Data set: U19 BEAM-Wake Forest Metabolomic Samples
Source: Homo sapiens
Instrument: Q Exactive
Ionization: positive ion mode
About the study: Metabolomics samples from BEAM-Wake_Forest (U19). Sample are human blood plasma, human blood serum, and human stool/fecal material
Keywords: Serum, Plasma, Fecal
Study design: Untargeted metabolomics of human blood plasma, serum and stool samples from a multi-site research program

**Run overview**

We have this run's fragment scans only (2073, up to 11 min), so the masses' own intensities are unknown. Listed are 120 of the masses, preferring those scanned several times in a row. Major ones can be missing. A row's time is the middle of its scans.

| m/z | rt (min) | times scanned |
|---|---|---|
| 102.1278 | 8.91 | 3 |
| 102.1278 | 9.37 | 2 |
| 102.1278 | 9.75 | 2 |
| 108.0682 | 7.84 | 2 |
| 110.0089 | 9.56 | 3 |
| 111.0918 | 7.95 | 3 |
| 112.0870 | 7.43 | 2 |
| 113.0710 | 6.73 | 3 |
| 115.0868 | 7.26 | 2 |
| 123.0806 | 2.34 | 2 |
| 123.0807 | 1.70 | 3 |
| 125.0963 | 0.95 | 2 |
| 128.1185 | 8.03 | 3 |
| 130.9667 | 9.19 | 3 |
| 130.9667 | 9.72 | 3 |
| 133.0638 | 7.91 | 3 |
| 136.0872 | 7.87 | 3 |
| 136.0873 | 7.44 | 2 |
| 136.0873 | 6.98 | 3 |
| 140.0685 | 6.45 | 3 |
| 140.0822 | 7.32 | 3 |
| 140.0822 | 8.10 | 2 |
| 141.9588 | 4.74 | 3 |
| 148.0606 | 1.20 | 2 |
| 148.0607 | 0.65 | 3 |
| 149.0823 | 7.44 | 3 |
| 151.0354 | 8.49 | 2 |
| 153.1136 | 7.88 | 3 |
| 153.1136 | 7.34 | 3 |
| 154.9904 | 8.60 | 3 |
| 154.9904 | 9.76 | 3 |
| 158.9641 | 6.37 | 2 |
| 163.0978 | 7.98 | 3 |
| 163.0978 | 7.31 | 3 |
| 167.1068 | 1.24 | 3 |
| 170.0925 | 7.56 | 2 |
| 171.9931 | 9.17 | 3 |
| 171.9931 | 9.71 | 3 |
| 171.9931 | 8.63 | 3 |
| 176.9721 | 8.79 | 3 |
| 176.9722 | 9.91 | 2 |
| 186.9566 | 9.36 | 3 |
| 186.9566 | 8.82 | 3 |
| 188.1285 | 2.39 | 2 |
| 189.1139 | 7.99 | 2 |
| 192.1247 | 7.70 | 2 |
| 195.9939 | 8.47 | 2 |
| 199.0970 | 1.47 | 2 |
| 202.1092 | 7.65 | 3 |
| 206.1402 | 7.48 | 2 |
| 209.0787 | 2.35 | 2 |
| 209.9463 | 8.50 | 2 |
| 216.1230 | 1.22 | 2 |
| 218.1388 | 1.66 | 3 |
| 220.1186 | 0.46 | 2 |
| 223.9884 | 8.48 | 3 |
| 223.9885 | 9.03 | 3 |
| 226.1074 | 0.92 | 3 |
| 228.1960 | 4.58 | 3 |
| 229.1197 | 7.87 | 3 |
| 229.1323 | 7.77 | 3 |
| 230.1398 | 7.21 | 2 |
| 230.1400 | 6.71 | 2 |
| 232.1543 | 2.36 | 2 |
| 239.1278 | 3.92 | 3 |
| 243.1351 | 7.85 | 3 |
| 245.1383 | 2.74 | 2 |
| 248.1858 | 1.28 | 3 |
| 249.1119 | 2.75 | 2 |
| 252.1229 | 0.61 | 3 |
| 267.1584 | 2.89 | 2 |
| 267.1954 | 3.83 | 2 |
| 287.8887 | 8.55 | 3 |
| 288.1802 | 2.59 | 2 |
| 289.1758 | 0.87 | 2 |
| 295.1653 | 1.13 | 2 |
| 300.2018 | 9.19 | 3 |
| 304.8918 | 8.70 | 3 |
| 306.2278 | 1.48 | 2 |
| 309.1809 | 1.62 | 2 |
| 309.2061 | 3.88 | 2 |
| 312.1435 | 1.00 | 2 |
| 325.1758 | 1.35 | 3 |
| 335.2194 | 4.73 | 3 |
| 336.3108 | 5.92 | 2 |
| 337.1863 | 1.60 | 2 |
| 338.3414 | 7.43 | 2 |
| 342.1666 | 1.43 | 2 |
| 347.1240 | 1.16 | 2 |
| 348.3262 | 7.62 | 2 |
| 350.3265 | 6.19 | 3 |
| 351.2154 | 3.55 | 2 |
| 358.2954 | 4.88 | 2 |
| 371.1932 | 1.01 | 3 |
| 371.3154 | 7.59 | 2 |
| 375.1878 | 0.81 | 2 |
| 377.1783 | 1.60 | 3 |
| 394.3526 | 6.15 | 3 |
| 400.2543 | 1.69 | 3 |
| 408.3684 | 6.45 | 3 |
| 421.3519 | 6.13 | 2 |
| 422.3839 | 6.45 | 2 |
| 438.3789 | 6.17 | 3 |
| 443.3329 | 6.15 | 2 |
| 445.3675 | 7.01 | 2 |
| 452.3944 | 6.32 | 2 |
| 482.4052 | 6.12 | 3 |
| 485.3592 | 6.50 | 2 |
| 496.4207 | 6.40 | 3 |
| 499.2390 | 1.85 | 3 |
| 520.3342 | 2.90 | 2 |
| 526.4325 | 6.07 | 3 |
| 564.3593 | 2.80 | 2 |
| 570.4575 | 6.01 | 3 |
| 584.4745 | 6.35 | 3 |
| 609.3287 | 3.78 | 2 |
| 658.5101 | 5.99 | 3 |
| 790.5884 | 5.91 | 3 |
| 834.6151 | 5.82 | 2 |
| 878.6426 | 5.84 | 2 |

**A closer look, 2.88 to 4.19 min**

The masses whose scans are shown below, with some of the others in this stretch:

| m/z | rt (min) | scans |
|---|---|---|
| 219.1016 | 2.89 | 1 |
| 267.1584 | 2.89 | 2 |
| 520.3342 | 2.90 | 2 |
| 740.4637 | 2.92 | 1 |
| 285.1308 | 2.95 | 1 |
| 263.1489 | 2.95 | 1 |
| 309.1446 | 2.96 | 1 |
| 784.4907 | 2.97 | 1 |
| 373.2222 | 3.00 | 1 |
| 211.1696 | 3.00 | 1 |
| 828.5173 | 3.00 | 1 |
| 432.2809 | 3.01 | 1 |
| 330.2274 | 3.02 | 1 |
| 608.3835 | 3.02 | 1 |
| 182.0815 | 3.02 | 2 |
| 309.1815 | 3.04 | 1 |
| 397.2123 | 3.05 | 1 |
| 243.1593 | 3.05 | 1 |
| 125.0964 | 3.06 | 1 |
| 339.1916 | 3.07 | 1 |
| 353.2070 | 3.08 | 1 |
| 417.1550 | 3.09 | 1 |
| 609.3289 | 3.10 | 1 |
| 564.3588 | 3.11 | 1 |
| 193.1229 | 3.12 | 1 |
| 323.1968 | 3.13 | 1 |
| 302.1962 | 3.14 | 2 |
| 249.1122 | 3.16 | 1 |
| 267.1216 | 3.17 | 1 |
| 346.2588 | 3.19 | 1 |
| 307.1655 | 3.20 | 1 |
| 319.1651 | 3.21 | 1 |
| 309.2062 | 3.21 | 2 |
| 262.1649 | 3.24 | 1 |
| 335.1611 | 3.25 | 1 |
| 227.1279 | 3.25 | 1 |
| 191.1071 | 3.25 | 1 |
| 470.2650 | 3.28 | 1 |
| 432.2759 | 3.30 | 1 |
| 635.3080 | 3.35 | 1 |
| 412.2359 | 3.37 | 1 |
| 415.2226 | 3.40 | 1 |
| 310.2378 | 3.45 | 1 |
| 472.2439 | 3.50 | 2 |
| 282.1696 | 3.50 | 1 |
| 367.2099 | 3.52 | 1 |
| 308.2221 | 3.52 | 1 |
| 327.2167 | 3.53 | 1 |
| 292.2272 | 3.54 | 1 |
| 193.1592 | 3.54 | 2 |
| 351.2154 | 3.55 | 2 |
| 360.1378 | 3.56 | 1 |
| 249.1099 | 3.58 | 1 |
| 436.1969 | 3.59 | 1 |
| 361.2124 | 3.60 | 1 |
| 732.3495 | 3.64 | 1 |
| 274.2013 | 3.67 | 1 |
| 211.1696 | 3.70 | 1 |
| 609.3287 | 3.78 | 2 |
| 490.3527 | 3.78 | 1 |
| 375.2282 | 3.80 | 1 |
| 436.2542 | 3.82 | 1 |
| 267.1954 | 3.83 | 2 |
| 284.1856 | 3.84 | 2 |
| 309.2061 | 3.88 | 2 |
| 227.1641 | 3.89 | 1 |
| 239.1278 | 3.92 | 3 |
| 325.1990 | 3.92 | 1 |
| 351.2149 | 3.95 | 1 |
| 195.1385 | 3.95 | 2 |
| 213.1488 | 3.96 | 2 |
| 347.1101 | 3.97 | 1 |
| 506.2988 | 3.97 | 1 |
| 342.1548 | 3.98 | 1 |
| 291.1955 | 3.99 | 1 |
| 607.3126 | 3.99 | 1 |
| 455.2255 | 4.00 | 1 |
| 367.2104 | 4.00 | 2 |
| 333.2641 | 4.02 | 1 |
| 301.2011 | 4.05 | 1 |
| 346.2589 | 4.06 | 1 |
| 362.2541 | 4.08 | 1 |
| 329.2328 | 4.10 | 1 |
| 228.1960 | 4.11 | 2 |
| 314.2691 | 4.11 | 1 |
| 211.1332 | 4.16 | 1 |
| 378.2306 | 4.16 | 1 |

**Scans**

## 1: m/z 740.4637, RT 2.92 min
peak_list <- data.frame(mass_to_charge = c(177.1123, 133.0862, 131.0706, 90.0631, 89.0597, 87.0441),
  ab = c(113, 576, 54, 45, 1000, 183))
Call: Likely HO-PEG16-OH, OCCOCCOCCOCCOCCOCCOCCOCCOCCOCCOCCOCCOCCOCCOCCOCCO (C32H66O17, [M+NH4]+).
Peaks:
87.0441 C4H7O2+
89.0597 C4H9O2+
131.0706 C6H11O3+
133.0862 C6H13O3+
177.1123 C8H17O4+
Ranked candidates for C32H66O17 [M+NH4]+:
HO-PEG16-OH, OCCOCCOCCOCCOCCOCCOCCOCCOCCOCCOCCOCCOCCOCCOCCOCCO: 0.84
not listed: 0.16

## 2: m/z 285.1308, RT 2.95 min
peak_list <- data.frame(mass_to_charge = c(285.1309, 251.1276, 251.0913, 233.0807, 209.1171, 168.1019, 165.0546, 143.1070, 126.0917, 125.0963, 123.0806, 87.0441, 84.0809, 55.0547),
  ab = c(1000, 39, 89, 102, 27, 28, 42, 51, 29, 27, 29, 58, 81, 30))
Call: Small ions: 143.1070 C8H15O2+, 126.0917 C7H12NO+, 125.0963 C8H13O+, 123.0806 C8H11O+, 87.0441 C4H7O2+, 84.0809 C5H10N+, 55.0547 C4H7+. Commonly read as 84.0809 (lysine or pipecolate immonium), though other structures fit. No confident formula. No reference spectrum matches.

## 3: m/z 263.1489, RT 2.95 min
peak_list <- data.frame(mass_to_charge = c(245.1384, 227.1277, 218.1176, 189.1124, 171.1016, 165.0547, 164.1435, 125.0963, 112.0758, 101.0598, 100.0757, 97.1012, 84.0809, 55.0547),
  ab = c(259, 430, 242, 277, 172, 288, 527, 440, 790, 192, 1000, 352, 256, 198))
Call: Mass differences fit H2O to 245.1384, 2 H2O to 227.1277. Small ions: 171.1016 C9H15O3+, 164.1435 C11H18N+, 125.0963 C8H13O+, 112.0758 C6H10NO+, 101.0598 C5H9O2+, 100.0757 C5H10NO+, 97.1012 C7H13+, 84.0809 C5H10N+, 55.0547 C4H7+. Commonly read as 84.0809 (lysine or pipecolate immonium), though other structures fit. No confident formula. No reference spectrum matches.

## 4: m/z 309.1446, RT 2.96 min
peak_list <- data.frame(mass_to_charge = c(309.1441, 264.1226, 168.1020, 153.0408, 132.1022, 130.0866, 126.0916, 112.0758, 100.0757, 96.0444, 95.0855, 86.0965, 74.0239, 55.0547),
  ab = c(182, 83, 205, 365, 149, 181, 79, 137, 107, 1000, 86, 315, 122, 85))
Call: Best ion formula, uncertain: C15H21N2O5+.
Peaks:
55.0547 C4H7+
74.0239 C2H4NO2+
86.0965 C5H12N+
95.0855 C7H11+
96.0444 C5H6NO+
100.0757 C5H10NO+
112.0758 C6H10NO+ loss of C9H11NO4
126.0916 C7H12NO+ loss of C8H9NO4
130.0866 C6H12NO2+ loss of C9H9NO3
132.1022 C6H14NO2+ loss of C9H7NO3
168.1020 C9H14NO2+ loss of C6H7NO3
264.1226 C14H18NO4+ loss of CH3NO
309.1441 C15H21N2O5+ precursor

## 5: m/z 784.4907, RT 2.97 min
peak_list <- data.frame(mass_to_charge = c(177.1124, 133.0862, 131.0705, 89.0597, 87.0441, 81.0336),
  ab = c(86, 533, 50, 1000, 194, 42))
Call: Likely HO-PEG17-OH, OCCOCCOCCOCCOCCOCCOCCOCCOCCOCCOCCOCCOCCOCCOCCOCCOCCO (C34H70O18, [M+NH4]+). Likely class: Organooxygen compounds.
Peaks:
81.0336 C5H5O+
87.0441 C4H7O2+
89.0597 C4H9O2+
131.0705 C6H11O3+
133.0862 C6H13O3+
177.1124 C8H17O4+
Ranked candidates for C34H70O18 [M+NH4]+:
HO-PEG17-OH, OCCOCCOCCOCCOCCOCCOCCOCCOCCOCCOCCOCCOCCOCCOCCOCCOCCO: 0.85
not listed: 0.15

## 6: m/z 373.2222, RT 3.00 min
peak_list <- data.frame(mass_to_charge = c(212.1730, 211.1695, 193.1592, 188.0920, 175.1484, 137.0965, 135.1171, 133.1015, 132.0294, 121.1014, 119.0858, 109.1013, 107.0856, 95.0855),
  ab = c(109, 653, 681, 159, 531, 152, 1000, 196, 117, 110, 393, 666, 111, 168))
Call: C19H33O7+; most likely C19H32O7 as [M+H]+. No structure assigned. Likely class: Fatty Acyls.
Peaks:
95.0855 C7H11+
107.0856 C8H11+
109.1013 C8H13+
119.0858 C9H11+
121.1014 C9H13+
133.1015 C10H13+
135.1171 C10H15+
137.0965 C9H13O+
175.1484 C13H19+ loss of C6H14O7
193.1592 C13H21O+ loss of C6H12O6
211.1695 C13H23O2+ loss of C6H10O5
Ranked candidates for C19H32O7 [M+H]+:
CC1=CC(=O)CC(C)(C)C1CCC(C)OC1OC(CO)C(O)C(O)C1O: 0.12
not listed: 0.88

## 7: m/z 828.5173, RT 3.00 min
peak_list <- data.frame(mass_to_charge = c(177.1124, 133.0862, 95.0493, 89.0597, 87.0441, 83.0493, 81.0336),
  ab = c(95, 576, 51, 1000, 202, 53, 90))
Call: [M+NH4]+ of C36H74O19; best candidate, uncertain: OCCOCCOCCOCCOCCOCCOCCOCCOCCOCCOCCOCCOCCOCCOCCOCCOCCOCCO. Likely class: Organooxygen compounds.
Peaks:
81.0336 C5H5O+
83.0493 C5H7O+
87.0441 C4H7O2+
89.0597 C4H9O2+
95.0493 C6H7O+
133.0862 C6H13O3+
177.1124 C8H17O4+
Ranked candidates for C36H74O19 [M+NH4]+:
OCCOCCOCCOCCOCCOCCOCCOCCOCCOCCOCCOCCOCCOCCOCCOCCOCCOCCO: 0.67
not listed: 0.33

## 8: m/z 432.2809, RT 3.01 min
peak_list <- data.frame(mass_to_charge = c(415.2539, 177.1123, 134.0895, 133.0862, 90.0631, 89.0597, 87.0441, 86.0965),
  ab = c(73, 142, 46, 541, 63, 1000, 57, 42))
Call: Likely Nonaethylene glycol, OCCOCCOCCOCCOCCOCCOCCOCCOCCO (C18H38O10, [M+NH4]+). Likely class: Organooxygen compounds.
Peaks:
87.0441 C4H7O2+
89.0597 C4H9O2+
133.0862 C6H13O3+
177.1123 C8H17O4+
415.2539 C18H39O10+ loss of NH3
Ranked candidates for C18H38O10 [M+NH4]+:
Nonaethylene glycol, OCCOCCOCCOCCOCCOCCOCCOCCOCCO: 0.85
not listed: 0.15

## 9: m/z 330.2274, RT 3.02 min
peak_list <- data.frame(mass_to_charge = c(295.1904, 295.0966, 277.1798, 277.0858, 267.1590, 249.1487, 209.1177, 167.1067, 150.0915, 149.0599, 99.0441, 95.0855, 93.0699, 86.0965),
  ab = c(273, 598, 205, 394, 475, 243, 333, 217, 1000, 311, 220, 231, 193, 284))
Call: Best ion formula, uncertain: C17H32NO5+.
Peaks:
93.0699 C7H9+
95.0855 C7H11+
99.0441 C5H7O2+
149.0599 C9H9O2+
150.0915 C9H12NO+
167.1067 C10H15O2+ loss of C7H17NO3
249.1487 C15H21O3+
267.1590 C15H23O4+
277.1798 C17H25O3+ loss of 2 H2O + NH3
295.1904 C17H27O4+ loss of H2O + NH3

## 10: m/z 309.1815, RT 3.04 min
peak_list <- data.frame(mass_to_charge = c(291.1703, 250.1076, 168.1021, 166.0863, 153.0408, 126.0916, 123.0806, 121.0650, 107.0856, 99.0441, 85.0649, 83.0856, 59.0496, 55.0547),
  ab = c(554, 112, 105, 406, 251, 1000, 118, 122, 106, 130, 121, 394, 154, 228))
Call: Best ion formula, uncertain: C16H25N2O4+. This scan alone may not settle the call.
Peaks:
55.0547 C4H7+
59.0496 C3H7O+
83.0856 C6H11+
85.0649 C5H9O+
99.0441 C5H7O2+
107.0856 C8H11+
121.0650 C8H9O+ loss of C8H16N2O3
123.0806 C8H11O+ loss of C8H14N2O3
126.0916 C7H12NO+ loss of C9H13NO3
166.0863 C9H12NO2+ loss of C7H13NO2
168.1021 C9H14NO2+ loss of C7H11NO2
250.1076 C13H16NO4+ loss of C3H9N
291.1703 C16H23N2O3+ loss of H2O

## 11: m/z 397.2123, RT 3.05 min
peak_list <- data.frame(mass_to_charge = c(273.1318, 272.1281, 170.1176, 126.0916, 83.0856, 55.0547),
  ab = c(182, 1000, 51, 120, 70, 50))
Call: Best ion formula, uncertain: C23H29N2O4+.
Peaks:
55.0547 C4H7+
83.0856 C6H11+
126.0916 C7H12NO+
170.1176 C9H16NO2+
272.1281 C16H18NO3+ loss of C7H11NO

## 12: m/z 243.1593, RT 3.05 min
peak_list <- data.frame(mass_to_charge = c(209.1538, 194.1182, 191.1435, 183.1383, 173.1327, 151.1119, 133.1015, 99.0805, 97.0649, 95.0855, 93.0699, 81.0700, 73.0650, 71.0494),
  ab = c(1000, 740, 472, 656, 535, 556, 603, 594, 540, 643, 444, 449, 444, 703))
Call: C13H23O4+; most likely C13H22O4 as [M+H]+. No structure assigned.
Peaks:
71.0494 C4H7O+ loss of C9H16O3
73.0650 C4H9O+ loss of C9H14O3
81.0700 C6H9+ loss of C7H14O4
93.0699 C7H9+ loss of C6H14O4
95.0855 C7H11+ loss of C6H12O4
97.0649 C6H9O+ loss of C7H14O3
99.0805 C6H11O+ loss of C7H12O3
133.1015 C10H13+
151.1119 C10H15O+ loss of C3H8O3
183.1383 C11H19O2+ loss of C2H4O2

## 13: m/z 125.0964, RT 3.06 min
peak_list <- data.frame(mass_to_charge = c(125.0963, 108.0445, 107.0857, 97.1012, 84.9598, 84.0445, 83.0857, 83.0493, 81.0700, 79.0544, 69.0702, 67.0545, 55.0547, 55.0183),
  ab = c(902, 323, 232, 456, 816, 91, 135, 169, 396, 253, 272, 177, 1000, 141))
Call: C8H13O+; most likely C8H12O as [M+H]+. No structure assigned.
Peaks:
55.0183 C3H3O+ loss of C5H10
55.0547 C4H7+ loss of C4H6O
67.0545 C5H7+ loss of C3H6O
69.0702 C5H9+ loss of C3H4O
79.0544 C6H7+ loss of C2H6O
81.0700 C6H9+ loss of C2H4O
83.0493 C5H7O+ loss of C3H6
83.0857 C6H11+ loss of C2H2O
97.1012 C7H13+ loss of CO
107.0857 C8H11+ loss of H2O
125.0963 C8H13O+ precursor

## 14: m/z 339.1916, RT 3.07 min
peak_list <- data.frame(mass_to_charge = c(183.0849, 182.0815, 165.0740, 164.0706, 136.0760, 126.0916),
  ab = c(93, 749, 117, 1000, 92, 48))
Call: Best ion formula, uncertain: C17H27N2O5+. This ion alone may not settle the call.
Peaks:
126.0916 C7H12NO+
136.0760 C8H10NO+
164.0706 C9H10NO2+ loss of C8H17NO3
182.0815 C9H12NO3+ loss of C8H15NO2

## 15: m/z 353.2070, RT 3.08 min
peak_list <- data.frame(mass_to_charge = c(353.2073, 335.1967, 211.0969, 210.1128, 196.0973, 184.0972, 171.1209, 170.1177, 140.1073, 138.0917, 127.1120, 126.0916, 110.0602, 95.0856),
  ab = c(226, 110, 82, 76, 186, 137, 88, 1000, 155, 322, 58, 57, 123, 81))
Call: C18H29N2O5+; most likely C18H28N2O5 as [M+H]+. No structure assigned. This scan alone may not settle the call.
Peaks:
95.0856 C7H11+
110.0602 C6H8NO+
126.0916 C7H12NO+
127.1120 C8H15O+
138.0917 C8H12NO+
140.1073 C8H14NO+
170.1177 C9H16NO2+ loss of C9H13NO3
184.0972 C9H14NO3+ loss of C9H15NO2
196.0973 C10H14NO3+ loss of C8H15NO2
210.1128 C11H16NO3+ loss of C7H13NO2
211.0969 C11H15O4+ loss of C7H14N2O
335.1967 C18H27N2O4+ loss of H2O
353.2073 C18H29N2O5+ precursor

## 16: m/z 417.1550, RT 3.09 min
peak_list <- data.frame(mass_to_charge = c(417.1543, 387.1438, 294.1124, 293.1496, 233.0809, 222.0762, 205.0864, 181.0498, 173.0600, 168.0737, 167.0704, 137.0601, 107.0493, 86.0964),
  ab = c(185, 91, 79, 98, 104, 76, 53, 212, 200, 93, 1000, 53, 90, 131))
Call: Small ions: 137.0601 C8H9O2+, 107.0493 C7H7O+, 86.0964 C5H12N+. No confident formula. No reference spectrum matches.

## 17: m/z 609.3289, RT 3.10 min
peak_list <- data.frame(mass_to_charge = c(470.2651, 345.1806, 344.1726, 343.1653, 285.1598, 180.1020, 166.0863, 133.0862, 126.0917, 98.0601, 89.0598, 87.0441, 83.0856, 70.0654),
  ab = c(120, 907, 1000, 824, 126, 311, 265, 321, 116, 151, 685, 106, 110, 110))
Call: Best ion formula, uncertain: C33H45N4O7+. Likely class: Tetrapyrroles and derivatives. This scan alone may not settle the call.
Peaks:
70.0654 C4H8N+
83.0856 C6H11+
87.0441 C4H7O2+
98.0601 C5H8NO+
126.0917 C7H12NO+
166.0863 C9H12NO2+
180.1020 C10H14NO2+
285.1598 C17H21N2O2+
343.1653 C19H23N2O4+
344.1726 C19H24N2O4+•
345.1806 C19H25N2O4+
470.2651 C26H36N3O5+ loss of C7H9NO2

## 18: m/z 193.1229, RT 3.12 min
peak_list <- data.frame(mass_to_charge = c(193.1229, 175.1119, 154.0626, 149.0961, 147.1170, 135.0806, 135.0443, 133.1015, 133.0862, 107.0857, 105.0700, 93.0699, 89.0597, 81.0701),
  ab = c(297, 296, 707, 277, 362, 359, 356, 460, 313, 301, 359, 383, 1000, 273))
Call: Composition C12H17O2+; not identified further. This scan alone may not settle the call.
Peaks:
81.0701 C6H9+ loss of C6H8O2
93.0699 C7H9+ loss of C5H8O2
105.0700 C8H9+ loss of C4H8O2
107.0857 C8H11+ loss of C4H6O2
133.1015 C10H13+ loss of C2H4O2
135.0443 C8H7O2+ loss of C4H10
135.0806 C9H11O+ loss of C3H6O
147.1170 C11H15+ loss of CH2O2
149.0961 C10H13O+ loss of C2H4O
175.1119 C12H15O+ loss of H2O
193.1229 C12H17O2+ precursor

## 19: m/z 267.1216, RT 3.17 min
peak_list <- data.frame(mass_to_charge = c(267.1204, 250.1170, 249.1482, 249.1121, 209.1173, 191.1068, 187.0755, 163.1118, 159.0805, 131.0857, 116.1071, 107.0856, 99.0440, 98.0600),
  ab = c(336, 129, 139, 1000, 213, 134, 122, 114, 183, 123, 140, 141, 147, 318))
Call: Mass differences fit H2O to 249.1121. Small ions: 163.1118 C11H15O+, 131.0857 C10H11+, 116.1071 C6H14NO+, 107.0856 C8H11+, 99.0440 C5H7O2+, 98.0600 C5H8NO+. Formula candidates: C13H16N4NaO+ 0.14. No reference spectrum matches.

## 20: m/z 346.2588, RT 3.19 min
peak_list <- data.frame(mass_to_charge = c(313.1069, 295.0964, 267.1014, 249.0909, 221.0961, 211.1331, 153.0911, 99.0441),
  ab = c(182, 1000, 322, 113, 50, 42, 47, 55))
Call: Composition C18H36NO5+; not identified further. This scan alone may not settle the call. Some main peaks are unassigned, so the spectrum may be mixed.

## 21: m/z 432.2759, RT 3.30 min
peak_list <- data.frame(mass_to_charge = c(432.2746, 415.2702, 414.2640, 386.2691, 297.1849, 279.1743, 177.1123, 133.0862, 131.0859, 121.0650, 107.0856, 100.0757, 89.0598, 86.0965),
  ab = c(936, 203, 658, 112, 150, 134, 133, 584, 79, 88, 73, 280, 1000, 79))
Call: Small ions: 133.0862 C6H13O3+, 131.0859 C10H11+, 121.0650 C8H9O+, 107.0856 C8H11+, 100.0757 C5H10NO+, 89.0598 C4H9O2+, 86.0965 C5H12N+. Commonly read as 133.0862 (polyethylene glycol unit), 89.0598 (polyethylene glycol unit), though other structures fit. No confident formula. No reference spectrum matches.

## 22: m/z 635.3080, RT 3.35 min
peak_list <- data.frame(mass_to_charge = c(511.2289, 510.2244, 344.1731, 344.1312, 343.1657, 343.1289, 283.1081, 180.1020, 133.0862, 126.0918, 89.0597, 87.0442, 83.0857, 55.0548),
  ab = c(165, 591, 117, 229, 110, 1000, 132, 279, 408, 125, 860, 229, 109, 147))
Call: C34H43N4O8+; most likely C34H42N4O8 as [M+H]+. No structure assigned.
Peaks:
55.0548 C4H7+
83.0857 C6H11+
87.0442 C4H7O2+
126.0918 C7H12NO+
180.1020 C10H14NO2+
283.1081 C16H15N2O3+
343.1289 C18H19N2O5+
343.1657 C19H23N2O4+
344.1731 C19H24N2O4+•
510.2244 C27H32N3O7+ loss of C7H11NO

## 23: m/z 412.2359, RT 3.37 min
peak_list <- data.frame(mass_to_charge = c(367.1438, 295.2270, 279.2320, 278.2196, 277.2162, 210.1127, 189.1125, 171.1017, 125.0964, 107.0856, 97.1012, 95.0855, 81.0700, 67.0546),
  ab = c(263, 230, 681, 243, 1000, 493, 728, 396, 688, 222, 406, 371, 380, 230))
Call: Best ion formula, uncertain: C18H38NO7S+.
Peaks:
67.0546 C5H7+
81.0700 C6H9+
95.0855 C7H11+
97.1012 C7H13+
107.0856 C8H11+
125.0964 C8H13O+
171.1017 C9H15O3+
189.1125 C9H17O4+
210.1127 C11H16NO3+

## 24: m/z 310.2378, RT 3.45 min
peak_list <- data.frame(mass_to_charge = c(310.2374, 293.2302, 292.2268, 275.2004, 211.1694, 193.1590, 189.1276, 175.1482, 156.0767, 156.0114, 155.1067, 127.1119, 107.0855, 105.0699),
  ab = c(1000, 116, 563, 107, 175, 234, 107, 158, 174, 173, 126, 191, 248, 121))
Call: Composition C18H32NO3+; not identified further.
Peaks:
105.0699 C8H9+
107.0855 C8H11+
127.1119 C8H15O+ loss of C10H17NO2
155.1067 C9H15O2+ loss of C9H17NO
175.1482 C13H19+ loss of C5H13NO3
193.1590 C13H21O+ loss of C5H11NO2
211.1694 C13H23O2+ loss of C5H9NO
275.2004 C18H27O2+ loss of H2O + NH3
292.2268 C18H30NO2+ loss of H2O
310.2374 C18H32NO3+ precursor

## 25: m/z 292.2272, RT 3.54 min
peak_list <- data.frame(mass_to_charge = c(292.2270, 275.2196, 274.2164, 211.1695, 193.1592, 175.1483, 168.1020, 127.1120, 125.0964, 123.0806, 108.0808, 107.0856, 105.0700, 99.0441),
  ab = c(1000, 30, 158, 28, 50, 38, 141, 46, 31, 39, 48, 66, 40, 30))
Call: C18H30NO2+; most likely C18H29NO2 as [M+H]+. No structure assigned.
Peaks:
99.0441 C5H7O2+ loss of C13H23N
105.0700 C8H9+ loss of C10H21NO2
107.0856 C8H11+ loss of C10H19NO2
108.0808 C7H10N+ loss of C11H20O2
123.0806 C8H11O+ loss of C10H19NO
125.0964 C8H13O+ loss of C10H17NO
127.1120 C8H15O+ loss of C10H15NO
168.1020 C9H14NO2+ loss of C9H16
175.1483 C13H19+ loss of C5H11NO2
193.1592 C13H21O+ loss of C5H9NO
211.1695 C13H23O2+ loss of C5H7N
274.2164 C18H28NO+ loss of H2O
292.2270 C18H30NO2+ precursor

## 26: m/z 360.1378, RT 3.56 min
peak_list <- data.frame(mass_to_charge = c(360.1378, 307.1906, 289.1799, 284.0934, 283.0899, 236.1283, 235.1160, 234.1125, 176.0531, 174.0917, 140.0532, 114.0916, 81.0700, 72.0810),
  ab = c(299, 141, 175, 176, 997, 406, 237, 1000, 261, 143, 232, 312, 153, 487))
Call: Best formula C18H21N3O3S as [M+H]+; not identified further.
Peaks:
72.0810 C4H10N+
81.0700 C6H9+
114.0916 C6H12NO+
140.0532 C7H10NS+
174.0917 C11H12NO+ loss of C7H10N2O2S
176.0531 C10H10NS+ loss of C8H12N2O3
234.1125 C13H16NO3+ loss of C5H6N2S
236.1283 C13H18NO3+ loss of C5H4N2S
283.0899 C16H15N2OS+ loss of C2H7NO2
360.1378 C18H22N3O3S+ precursor

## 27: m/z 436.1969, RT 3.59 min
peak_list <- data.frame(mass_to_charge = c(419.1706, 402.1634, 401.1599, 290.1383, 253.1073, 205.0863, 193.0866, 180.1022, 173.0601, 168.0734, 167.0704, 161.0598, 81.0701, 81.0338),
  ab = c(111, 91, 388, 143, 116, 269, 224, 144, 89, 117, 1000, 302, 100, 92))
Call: C22H30NO8+; most likely C22H26O8 as [M+NH4]+. No structure assigned. Likely class: Furanoid lignans.
Peaks:
81.0338 C5H5O+
81.0701 C6H9+
161.0598 C10H9O2+
167.0704 C9H11O3+
173.0601 C11H9O2+
180.1022 C10H14NO2+
193.0866 C11H13O3+
205.0863 C12H13O3+
253.1073 C13H17O5+ loss of C9H13NO3
290.1383 C16H20NO4+ loss of C6H10O4
401.1599 C22H25O7+ loss of H2O + NH3
419.1706 C22H27O8+ loss of NH3
Ranked candidates for C22H26O8 [M+NH4]+:
3,4-bis[(4-hydroxy-3,5-dimethoxyphenyl)methyl]oxolan-2-one, COc1cc(CC2COC(=O)C2Cc2cc(OC)c(O)c(OC)c2)cc(OC)c1O (in silico): 0.15
not listed: 0.85

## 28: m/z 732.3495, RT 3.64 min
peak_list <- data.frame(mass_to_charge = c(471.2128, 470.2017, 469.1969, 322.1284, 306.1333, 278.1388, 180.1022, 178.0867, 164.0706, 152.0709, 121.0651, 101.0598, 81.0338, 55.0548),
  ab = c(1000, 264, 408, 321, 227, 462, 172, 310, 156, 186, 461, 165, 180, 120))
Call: Small ions: 152.0709 C8H10NO2+, 121.0651 C8H9O+, 101.0598 C5H9O2+, 81.0338 C5H5O+, 55.0548 C4H7+. Formula candidates: C40H50N3O10+ 0.14. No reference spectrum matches.

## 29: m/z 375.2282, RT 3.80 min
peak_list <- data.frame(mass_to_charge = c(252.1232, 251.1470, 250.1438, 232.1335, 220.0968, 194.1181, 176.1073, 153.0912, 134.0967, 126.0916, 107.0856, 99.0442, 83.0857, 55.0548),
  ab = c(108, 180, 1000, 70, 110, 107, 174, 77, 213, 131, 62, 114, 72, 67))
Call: Formula candidates: C21H31N2O4+ 0.75. If right, neutral C21H30N2O4, [M+H]+. Assuming C21H31N2O4+: peaks explained: 252.1232 C13H18NO4+, 250.1438 C14H20NO3+, 232.1335 C14H18NO2+, 220.0968 C12H14NO3+, 194.1181 C11H16NO2+, 176.1073 C11H14NO+, 153.0912 C9H13O2+, 134.0967 C9H12N+, 126.0916 C7H12NO+, 107.0856 C8H11+, 99.0442 C5H7O2+, 83.0857 C6H11+, 55.0548 C4H7+. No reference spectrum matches.

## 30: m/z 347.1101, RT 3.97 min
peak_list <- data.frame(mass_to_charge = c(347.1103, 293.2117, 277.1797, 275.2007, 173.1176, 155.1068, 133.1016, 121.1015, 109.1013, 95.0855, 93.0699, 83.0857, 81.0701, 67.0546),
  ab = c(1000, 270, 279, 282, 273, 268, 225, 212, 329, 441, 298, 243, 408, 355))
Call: C16H20NaO7+; most likely C16H20O7 as [M+Na]+. No structure assigned. This ion alone may not settle the call.
Peaks:
67.0546 C5H7+
81.0701 C6H9+
83.0857 C6H11+
93.0699 C7H9+
95.0855 C7H11+
109.1013 C8H13+
121.1015 C9H13+
133.1016 C10H13+
155.1068 C9H15O2+ loss of C7H5NaO5
173.1176 C9H17O3+ loss of C7H3NaO4
347.1103 C16H20NaO7+ precursor

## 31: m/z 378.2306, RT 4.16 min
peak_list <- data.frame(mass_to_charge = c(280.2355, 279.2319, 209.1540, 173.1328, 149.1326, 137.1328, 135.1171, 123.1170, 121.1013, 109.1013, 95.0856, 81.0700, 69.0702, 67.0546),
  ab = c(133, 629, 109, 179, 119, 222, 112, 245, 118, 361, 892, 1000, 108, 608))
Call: C18H36NO5S+; most likely C18H32O5S as [M+NH4]+. No structure assigned.
Peaks:
67.0546 C5H7+
69.0702 C5H9+
81.0700 C6H9+
95.0856 C7H11+
109.1013 C8H13+
121.1013 C9H13+
123.1170 C9H15+
135.1171 C10H15+
137.1328 C10H17+
149.1326 C11H17+
173.1328 C13H17+
209.1540 C13H21O2+
279.2319 C18H31O2+

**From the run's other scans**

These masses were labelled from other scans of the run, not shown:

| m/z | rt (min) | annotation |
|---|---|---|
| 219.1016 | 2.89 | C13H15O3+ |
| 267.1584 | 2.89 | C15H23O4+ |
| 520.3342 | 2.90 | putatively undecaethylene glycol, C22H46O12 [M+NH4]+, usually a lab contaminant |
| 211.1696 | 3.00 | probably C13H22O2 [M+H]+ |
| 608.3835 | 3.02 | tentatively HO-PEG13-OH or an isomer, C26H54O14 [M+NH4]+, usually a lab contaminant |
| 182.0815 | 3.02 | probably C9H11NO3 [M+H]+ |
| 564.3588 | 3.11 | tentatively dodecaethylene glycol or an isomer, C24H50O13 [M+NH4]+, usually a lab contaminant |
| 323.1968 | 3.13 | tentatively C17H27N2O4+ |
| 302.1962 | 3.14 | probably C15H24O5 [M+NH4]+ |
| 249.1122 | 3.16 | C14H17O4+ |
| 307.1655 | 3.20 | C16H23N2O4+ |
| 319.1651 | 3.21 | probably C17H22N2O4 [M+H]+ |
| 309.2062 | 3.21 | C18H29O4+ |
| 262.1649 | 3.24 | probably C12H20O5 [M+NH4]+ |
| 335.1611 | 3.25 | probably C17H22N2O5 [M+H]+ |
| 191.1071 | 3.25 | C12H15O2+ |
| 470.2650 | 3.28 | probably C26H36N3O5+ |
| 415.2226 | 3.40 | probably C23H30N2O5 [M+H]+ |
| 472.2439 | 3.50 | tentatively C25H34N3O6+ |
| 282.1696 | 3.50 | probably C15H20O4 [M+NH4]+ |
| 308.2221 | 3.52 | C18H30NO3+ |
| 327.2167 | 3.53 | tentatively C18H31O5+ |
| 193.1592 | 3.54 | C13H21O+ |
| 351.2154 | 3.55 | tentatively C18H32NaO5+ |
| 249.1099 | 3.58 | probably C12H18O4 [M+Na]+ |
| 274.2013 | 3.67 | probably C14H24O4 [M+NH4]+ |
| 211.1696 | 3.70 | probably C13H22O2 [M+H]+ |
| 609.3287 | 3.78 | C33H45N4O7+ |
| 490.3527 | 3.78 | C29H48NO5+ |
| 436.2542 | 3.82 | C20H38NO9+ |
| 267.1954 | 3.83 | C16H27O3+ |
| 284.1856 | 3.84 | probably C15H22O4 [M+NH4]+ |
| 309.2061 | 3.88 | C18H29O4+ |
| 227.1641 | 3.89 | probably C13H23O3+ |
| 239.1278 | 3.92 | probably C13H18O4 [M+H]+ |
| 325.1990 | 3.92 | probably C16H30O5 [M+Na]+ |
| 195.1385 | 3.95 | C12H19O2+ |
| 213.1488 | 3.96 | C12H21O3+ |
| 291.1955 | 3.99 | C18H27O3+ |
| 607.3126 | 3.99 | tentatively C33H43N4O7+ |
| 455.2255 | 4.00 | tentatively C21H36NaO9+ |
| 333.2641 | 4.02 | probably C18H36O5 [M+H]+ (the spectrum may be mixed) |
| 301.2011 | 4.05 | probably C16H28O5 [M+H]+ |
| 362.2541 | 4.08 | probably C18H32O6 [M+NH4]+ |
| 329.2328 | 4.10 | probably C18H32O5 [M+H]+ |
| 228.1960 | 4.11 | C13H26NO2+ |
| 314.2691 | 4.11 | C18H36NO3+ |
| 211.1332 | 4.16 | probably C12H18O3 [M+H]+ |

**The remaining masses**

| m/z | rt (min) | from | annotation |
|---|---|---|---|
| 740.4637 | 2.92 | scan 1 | likely HO-PEG16-OH, C32H66O17 [M+NH4]+, usually a lab contaminant |
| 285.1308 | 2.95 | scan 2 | no label |
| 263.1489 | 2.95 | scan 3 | no label |
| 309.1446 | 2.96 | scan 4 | tentatively C15H21N2O5+ |
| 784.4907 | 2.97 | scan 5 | likely HO-PEG17-OH, C34H70O18 [M+NH4]+, usually a lab contaminant |
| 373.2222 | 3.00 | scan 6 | probably C19H32O7 [M+H]+ |
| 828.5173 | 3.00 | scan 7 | tentatively OCCOCCOCCOCCOCCOCCOCCOCCOCCOCCOCCOCCOCCOCCOCCOCCOCCOCCO, C36H74O19 [M+NH4]+, usually a lab contaminant |
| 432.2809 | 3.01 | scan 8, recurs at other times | likely Nonaethylene glycol, C18H38O10 [M+NH4]+, usually a lab contaminant (perhaps background, or a peak's tail) |
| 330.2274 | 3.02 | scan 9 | tentatively C17H32NO5+ |
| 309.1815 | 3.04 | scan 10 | tentatively C16H25N2O4+ |
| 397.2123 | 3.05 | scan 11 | tentatively C23H29N2O4+ |
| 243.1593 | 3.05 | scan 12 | probably C13H22O4 [M+H]+ |
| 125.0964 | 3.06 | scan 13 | probably C8H12O [M+H]+ |
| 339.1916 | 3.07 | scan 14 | tentatively C17H27N2O5+ |
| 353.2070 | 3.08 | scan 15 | probably C18H28N2O5 [M+H]+ |
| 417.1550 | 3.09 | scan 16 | no label |
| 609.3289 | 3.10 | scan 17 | tentatively C33H45N4O7+ |
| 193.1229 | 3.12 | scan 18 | probably C12H17O2+ |
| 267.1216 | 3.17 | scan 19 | no label |
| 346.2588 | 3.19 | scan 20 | probably C18H36NO5+ (the spectrum may be mixed) |
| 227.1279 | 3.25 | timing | probably [M+H-H2O]+ of the molecule that gives 262.1649 (C12H20O5) |
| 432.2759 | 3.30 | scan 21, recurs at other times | no label (perhaps background, or a peak's tail) |
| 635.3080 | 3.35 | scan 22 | probably C34H42N4O8 [M+H]+ |
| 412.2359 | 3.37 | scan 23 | tentatively C18H38NO7S+ |
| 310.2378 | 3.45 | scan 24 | C18H32NO3+ |
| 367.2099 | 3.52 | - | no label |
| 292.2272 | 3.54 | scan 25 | probably C18H29NO2 [M+H]+ |
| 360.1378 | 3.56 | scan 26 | probably C18H21N3O3S [M+H]+ |
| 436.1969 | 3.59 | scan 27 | probably C22H26O8 [M+NH4]+ |
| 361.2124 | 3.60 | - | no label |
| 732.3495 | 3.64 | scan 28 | no label |
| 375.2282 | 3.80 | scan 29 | no label |
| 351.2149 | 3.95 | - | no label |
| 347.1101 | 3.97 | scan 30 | probably C16H20O7 [M+Na]+ |
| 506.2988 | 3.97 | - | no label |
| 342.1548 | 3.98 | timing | probably [M+NH4]+ of the molecule that gives 347.1101 (C16H20O7) |
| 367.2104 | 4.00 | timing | probably [M+Na]+ of the molecule that gives 362.2541 (C18H32O6) |
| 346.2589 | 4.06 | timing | probably [M+NH4]+ of the molecule that gives 329.2328 (C18H32O5) |
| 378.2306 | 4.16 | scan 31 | probably C18H32O5S [M+NH4]+ |

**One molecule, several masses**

- At 3.24 min, 2 masses probably come from one molecule, C12H20O5: 262.1649 [M+NH4]+ and 227.1279 [M+H-H2O]+.
- At 3.97 min, 2 masses probably come from one molecule, C16H20O7: 347.1101 [M+Na]+ and 342.1548 [M+NH4]+.
- At 4.08 min, 2 masses probably come from one molecule, C18H32O6: 362.2541 [M+NH4]+ and 367.2104 [M+Na]+.
- At 4.10 min, 2 masses probably come from one molecule, C18H32O5: 329.2328 [M+H]+ and 346.2589 [M+NH4]+.